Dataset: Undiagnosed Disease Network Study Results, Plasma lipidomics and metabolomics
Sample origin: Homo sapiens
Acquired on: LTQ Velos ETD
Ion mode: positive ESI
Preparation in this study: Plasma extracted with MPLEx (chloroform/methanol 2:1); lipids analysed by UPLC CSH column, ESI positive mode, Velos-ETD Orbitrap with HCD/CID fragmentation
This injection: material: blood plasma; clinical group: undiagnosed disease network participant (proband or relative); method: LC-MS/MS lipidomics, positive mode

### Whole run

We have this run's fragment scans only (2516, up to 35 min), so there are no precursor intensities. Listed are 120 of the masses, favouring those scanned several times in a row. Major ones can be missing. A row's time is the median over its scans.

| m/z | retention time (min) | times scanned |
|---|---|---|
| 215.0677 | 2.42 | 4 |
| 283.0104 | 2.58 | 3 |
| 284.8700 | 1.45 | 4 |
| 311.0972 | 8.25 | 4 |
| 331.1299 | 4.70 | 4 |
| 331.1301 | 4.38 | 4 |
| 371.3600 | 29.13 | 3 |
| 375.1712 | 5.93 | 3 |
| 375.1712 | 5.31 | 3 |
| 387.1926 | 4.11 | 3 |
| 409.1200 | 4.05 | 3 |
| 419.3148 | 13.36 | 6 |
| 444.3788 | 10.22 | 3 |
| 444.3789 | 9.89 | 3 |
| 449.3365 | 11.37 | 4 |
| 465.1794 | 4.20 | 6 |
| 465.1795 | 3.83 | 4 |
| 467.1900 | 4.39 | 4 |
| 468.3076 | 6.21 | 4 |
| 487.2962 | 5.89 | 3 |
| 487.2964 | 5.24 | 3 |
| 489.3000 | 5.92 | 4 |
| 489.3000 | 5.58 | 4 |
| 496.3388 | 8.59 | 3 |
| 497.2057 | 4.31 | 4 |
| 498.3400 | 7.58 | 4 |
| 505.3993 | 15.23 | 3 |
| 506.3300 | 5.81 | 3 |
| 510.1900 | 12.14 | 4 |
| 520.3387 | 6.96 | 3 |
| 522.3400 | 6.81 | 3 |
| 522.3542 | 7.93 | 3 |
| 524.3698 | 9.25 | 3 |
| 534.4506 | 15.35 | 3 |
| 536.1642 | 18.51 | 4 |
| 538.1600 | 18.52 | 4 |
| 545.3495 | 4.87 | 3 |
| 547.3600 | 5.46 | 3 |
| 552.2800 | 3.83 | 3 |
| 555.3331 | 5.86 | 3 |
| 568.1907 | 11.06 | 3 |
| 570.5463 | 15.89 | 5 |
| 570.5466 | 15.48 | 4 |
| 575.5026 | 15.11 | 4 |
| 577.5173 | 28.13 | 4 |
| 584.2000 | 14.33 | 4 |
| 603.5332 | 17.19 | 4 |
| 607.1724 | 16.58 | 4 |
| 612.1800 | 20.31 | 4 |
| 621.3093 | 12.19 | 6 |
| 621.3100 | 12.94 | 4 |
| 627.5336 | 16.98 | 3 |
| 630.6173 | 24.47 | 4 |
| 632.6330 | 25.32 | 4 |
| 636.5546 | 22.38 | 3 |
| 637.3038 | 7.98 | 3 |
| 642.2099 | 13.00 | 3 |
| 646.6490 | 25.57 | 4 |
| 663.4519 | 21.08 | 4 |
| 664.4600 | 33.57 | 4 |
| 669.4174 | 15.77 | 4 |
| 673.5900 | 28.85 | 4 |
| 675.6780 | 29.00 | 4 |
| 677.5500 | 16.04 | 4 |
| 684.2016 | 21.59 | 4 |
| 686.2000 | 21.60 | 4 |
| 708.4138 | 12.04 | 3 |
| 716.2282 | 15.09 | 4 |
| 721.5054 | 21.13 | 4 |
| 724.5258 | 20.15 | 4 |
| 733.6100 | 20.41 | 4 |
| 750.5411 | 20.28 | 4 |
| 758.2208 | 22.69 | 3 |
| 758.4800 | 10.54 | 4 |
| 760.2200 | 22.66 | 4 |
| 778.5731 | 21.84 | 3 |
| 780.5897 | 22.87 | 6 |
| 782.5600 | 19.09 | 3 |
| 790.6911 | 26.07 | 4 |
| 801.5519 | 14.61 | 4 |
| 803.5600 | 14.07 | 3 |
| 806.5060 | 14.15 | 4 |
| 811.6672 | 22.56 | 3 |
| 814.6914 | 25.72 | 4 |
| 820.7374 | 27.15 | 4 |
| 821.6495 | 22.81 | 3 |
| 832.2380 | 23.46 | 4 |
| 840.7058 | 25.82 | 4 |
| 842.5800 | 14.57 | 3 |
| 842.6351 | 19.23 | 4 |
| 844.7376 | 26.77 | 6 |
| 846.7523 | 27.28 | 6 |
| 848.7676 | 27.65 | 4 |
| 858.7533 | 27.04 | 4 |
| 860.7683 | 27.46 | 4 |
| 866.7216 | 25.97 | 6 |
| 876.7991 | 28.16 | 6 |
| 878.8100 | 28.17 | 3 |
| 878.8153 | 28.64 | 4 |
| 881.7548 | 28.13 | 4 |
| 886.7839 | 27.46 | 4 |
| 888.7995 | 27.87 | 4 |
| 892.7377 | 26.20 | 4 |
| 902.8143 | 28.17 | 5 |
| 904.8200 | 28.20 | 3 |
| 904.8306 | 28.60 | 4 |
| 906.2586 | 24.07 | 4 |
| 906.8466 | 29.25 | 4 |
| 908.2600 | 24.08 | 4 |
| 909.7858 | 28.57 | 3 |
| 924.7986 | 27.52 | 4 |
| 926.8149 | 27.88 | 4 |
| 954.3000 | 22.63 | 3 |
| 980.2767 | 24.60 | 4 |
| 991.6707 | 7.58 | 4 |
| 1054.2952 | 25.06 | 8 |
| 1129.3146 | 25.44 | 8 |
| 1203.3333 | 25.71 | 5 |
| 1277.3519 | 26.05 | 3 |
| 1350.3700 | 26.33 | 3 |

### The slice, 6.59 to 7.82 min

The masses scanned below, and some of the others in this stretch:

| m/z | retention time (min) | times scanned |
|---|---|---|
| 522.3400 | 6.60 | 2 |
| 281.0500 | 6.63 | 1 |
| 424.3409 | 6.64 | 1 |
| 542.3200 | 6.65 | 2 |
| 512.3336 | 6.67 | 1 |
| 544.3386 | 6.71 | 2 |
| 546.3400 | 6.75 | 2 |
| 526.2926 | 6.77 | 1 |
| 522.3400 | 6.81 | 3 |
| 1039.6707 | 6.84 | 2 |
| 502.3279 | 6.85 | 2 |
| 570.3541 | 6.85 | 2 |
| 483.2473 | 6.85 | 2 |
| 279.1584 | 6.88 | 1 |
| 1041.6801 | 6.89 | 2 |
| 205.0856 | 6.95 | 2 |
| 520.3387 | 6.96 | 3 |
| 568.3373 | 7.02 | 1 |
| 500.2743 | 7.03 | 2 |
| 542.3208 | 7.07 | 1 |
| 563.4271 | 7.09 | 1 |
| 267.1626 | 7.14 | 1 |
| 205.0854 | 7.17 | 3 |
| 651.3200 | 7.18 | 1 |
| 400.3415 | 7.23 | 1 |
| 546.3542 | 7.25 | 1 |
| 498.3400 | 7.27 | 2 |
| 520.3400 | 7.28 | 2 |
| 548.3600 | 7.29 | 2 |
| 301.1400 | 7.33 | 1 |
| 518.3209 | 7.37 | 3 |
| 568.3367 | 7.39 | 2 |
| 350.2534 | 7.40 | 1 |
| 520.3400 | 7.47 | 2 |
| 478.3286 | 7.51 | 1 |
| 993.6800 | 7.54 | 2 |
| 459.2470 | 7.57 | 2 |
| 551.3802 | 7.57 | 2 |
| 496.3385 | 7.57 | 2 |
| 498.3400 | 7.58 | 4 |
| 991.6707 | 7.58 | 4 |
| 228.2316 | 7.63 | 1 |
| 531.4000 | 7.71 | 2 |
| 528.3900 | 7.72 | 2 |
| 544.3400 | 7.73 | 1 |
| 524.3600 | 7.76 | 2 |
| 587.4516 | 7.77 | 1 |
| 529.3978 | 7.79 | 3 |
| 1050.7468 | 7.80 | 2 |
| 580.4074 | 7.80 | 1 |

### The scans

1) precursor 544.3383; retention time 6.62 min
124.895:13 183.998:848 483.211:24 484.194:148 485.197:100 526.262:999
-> The ion is C28H51NO7P+. This scan alone may not settle the call. Much of the strong signal is not assigned to this ion.

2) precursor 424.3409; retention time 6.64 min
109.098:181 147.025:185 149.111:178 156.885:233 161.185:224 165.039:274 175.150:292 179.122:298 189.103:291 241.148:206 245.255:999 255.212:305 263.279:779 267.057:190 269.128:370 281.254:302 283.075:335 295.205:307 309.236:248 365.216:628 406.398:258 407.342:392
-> Tentative composition C25H46NO4+. This scan alone may not settle the call.

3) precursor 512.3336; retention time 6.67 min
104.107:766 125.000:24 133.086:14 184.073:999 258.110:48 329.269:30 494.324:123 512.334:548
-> Tentatively the lipid LPC 16:0;O (C24H50NO8P, [M+H]+). Estimated probability 0.99.
Peak formulas, by exact mass: 104.107 C5H14NO+; 184.073 C5H15NO4P+; 258.110 C8H21NO6P+; 494.324 C24H49NO7P+ (H2O lost); 512.334 precursor

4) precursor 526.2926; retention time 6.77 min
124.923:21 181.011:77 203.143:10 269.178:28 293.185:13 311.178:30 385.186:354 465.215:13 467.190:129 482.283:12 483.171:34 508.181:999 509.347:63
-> Tentative composition C30H36N7O2+. This scan alone may not settle the call.

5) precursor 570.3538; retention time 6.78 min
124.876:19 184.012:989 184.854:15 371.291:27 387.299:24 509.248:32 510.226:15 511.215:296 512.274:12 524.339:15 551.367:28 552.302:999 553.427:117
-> Tentative composition C30H53NO7P+. This scan alone may not settle the call. Much of the strong signal is not assigned to this ion.

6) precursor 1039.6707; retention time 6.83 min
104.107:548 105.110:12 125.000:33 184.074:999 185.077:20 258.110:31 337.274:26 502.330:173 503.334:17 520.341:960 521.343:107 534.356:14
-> Tentative composition C52H101N2O14P2+. Estimated probability 0.84. Class: Glycerophospholipids.
Peak formulas, by exact mass: 104.107 C5H14NO+; 184.074 C5H15NO4P+

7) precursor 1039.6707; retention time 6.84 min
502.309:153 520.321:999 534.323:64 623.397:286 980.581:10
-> Tentative composition C52H101N2O14P2+. This scan alone may not settle the call. Much of the strong signal is not assigned to this ion.

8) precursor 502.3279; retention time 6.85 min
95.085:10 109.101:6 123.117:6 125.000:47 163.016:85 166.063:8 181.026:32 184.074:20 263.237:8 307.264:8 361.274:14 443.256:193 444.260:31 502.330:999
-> Likely the lipid LPC O-18:4 (C26H48NO6P, [M+H]+). Estimated probability 0.87.
Peak formulas, by exact mass: 95.085 C7H11+; 125.000 C2H6O4P+; 163.016 C5H8O4P+; 166.063 C5H13NO3P+; 181.026 C5H10O5P+; 184.074 C5H15NO4P+; 263.237 C18H31O+; 307.264 C20H35O2+ (C6H14NO4P lost); 361.274 C23H37O3+; 443.256 C23H40O6P+ (C3H9N lost); 502.330 precursor

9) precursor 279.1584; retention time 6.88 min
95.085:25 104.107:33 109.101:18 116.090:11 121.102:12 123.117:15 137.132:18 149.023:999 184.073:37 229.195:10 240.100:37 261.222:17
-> [M+H]+ of C16H22O4; a weak lead is Dibutyl phthalate, CCCCOC(=O)c1ccccc1C(=O)OCCCC or something close to it. Estimated probability 0.51. Class: Benzene and substituted derivatives.
Peak formulas, by exact mass: 149.023 C8H5O3+ (C8H18O lost)

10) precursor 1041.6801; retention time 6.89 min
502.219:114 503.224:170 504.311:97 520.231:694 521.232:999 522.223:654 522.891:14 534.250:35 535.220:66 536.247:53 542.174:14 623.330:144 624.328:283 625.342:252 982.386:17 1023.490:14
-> Tentative composition C52H101N2O14P2+. What was isolated is the M+2 isotope of that ion.

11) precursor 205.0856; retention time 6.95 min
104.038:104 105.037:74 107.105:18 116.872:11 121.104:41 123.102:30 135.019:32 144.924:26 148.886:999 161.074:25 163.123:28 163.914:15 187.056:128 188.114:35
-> Tentative composition C12H13O3+. This scan alone may not settle the call. Much of the strong signal is not assigned to this ion.

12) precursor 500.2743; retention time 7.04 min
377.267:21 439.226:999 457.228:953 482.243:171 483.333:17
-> Tentative composition C23H44NNaO7P+.

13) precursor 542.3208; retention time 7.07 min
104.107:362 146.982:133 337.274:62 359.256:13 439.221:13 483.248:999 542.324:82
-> Likely formula C26H50NO7P ([M+Na]+, ion C26H50NNaO7P+). Estimated probability 0.97. Class: Glycerophospholipids.
Peak formulas, by exact mass: 104.107 C5H14NO+; 146.982 C2H5NaO4P+; 337.274 C21H37O3+; 483.248 C23H41NaO7P+ (C3H9N lost); 542.324 precursor

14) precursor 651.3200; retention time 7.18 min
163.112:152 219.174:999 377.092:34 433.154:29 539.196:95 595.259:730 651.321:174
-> Candidate ion formulas, none certain: C30H51O15+ 0.80. The first would be C30H50O15 as [M+H]+. Assuming C30H51O15+: fragments: 595.259 C26H43O15+, 539.196 C22H35O15+, 219.174 C15H23O+, 163.112 C11H15O+. Neutral losses: C4H8 to 595.259.

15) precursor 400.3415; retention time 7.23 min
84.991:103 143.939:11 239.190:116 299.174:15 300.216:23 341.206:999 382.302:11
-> The ion is C23H46NO4+. Much of the strong signal is not assigned to this ion.

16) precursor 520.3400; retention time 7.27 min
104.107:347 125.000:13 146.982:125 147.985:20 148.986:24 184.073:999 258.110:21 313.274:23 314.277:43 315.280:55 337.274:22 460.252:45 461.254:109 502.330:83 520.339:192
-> Tentatively the lipid LPC 18:2 (C26H50NO7P, [M+H]+). Estimated probability 0.60.
Peak formulas, by exact mass: 104.107 C5H14NO+; 184.073 C5H15NO4P+; 502.330 C26H49NO6P+ (H2O lost); 520.339 precursor

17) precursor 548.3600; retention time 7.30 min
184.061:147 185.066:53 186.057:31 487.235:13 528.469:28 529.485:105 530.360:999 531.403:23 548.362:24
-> Tentative composition C28H53NO7P+. What was isolated is the M+2 isotope of that ion.

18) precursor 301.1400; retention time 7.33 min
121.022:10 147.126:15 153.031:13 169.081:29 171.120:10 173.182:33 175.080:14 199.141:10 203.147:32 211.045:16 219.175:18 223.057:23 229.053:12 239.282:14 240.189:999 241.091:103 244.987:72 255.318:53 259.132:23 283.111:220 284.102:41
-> The ion is C16H22NaO4+. This ion alone may not settle the call.

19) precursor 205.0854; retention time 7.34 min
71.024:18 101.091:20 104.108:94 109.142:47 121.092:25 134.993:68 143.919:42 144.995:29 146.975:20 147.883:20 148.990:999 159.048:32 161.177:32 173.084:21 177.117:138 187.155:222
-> Tentative composition C12H13O3+. This scan alone may not settle the call. Much of the strong signal is not assigned to this ion.

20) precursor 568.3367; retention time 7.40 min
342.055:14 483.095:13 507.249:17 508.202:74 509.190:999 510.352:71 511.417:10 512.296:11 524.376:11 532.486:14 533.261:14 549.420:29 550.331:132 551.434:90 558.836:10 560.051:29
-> The ion is C28H52NNaO7P+. This scan alone may not settle the call. Much of the strong signal is not assigned to this ion.

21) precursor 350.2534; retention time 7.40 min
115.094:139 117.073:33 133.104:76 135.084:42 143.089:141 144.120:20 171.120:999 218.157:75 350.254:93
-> Candidate ion formulas, none certain: C18H40NOS2+ 0.16.

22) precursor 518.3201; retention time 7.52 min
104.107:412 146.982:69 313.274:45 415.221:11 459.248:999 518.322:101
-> Likely the lipid LPC 16:0 (C24H50NO7P, [M+Na]+). Estimated probability 0.73.
Peak formulas, by exact mass: 104.107 C5H14NO+; 146.982 C2H5NaO4P+; 313.274 C19H37O3+; 459.248 C21H41NaO7P+ (C3H9N lost); 518.322 precursor

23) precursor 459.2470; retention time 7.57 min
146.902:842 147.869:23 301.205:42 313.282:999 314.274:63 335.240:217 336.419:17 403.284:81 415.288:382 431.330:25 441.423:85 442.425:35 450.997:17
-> Tentative composition C21H41NaO7P+. This scan alone may not settle the call.

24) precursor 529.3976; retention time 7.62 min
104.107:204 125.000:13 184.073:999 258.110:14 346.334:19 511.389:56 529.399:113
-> Candidate ion formulas, none certain: C32H53N2O4+ 0.60; C25H58N2O7P+ 0.37. Assuming C32H53N2O4+: peaks explained: 511.389 C32H51N2O3+, 104.107 C5H14NO+.

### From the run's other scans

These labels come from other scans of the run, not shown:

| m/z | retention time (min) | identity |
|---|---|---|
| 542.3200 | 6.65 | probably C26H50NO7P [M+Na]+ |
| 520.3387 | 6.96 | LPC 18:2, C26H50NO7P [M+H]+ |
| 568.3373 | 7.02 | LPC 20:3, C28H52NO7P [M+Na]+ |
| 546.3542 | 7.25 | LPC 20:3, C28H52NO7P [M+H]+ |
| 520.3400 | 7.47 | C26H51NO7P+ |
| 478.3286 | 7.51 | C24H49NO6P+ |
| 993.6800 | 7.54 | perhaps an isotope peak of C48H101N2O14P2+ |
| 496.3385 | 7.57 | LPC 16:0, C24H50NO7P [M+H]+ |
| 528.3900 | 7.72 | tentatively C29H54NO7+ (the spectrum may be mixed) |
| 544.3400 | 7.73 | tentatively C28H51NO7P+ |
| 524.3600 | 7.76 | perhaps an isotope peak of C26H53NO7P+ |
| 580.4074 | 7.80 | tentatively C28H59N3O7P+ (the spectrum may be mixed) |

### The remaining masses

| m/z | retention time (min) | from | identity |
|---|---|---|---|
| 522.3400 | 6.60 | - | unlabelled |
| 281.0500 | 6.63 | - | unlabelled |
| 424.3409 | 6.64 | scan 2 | tentatively C25H46NO4+ |
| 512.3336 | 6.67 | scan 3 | tentatively LPC 16:0;O, C24H50NO8P [M+H]+ |
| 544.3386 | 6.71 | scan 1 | probably C28H51NO7P+ (the spectrum may be mixed) |
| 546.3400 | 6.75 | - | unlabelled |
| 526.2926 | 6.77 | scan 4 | tentatively C30H36N7O2+ |
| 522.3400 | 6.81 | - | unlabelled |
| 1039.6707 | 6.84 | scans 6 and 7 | tentatively C52H101N2O14P2+ |
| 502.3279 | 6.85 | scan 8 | likely LPC O-18:4, C26H48NO6P [M+H]+ |
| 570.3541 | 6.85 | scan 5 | tentatively C30H53NO7P+ (the spectrum may be mixed) |
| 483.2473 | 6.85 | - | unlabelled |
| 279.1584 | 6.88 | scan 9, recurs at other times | tentatively Dibutyl phthalate or an isomer, C16H22O4 [M+H]+, usually a lab contaminant (perhaps background, or a peak's tail) |
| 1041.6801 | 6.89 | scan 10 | perhaps an isotope peak of C52H101N2O14P2+ |
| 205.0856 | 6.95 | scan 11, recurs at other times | tentatively C12H13O3+ (the spectrum may be mixed) (perhaps background, or a peak's tail) |
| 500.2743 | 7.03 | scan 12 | tentatively C23H44NNaO7P+ |
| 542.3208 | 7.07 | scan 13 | probably C26H50NO7P [M+Na]+ |
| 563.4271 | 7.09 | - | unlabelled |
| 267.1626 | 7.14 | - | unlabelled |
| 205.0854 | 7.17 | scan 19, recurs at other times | tentatively C12H13O3+ (the spectrum may be mixed) (perhaps background, or a peak's tail) |
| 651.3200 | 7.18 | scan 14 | unlabelled |
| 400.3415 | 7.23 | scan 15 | probably C23H46NO4+ (the spectrum may be mixed) |
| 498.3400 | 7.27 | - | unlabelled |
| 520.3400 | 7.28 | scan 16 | tentatively LPC 18:2, C26H50NO7P [M+H]+ |
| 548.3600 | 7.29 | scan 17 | perhaps an isotope peak of C28H53NO7P+ |
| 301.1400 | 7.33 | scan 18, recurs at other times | probably C16H22NaO4+ (perhaps background, or a peak's tail) |
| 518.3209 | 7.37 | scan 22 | likely LPC 16:0, C24H50NO7P [M+Na]+ |
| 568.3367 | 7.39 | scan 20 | probably C28H52NNaO7P+ (the spectrum may be mixed) |
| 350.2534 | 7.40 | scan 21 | unlabelled |
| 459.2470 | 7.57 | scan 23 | tentatively C21H41NaO7P+ |
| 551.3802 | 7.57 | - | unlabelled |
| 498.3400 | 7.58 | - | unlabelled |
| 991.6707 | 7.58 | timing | probably [2M+H]+ of the molecule that gives 496.3385 (LPC 16:0) |
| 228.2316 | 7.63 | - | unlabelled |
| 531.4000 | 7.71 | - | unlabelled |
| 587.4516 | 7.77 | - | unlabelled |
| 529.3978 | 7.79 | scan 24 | unlabelled |
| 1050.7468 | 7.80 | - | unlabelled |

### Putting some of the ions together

- At 7.57 min, 2 masses probably come from one molecule, LPC 16:0 (C24H50NO7P): 496.3385 [M+H]+ and 991.6707 [2M+H]+.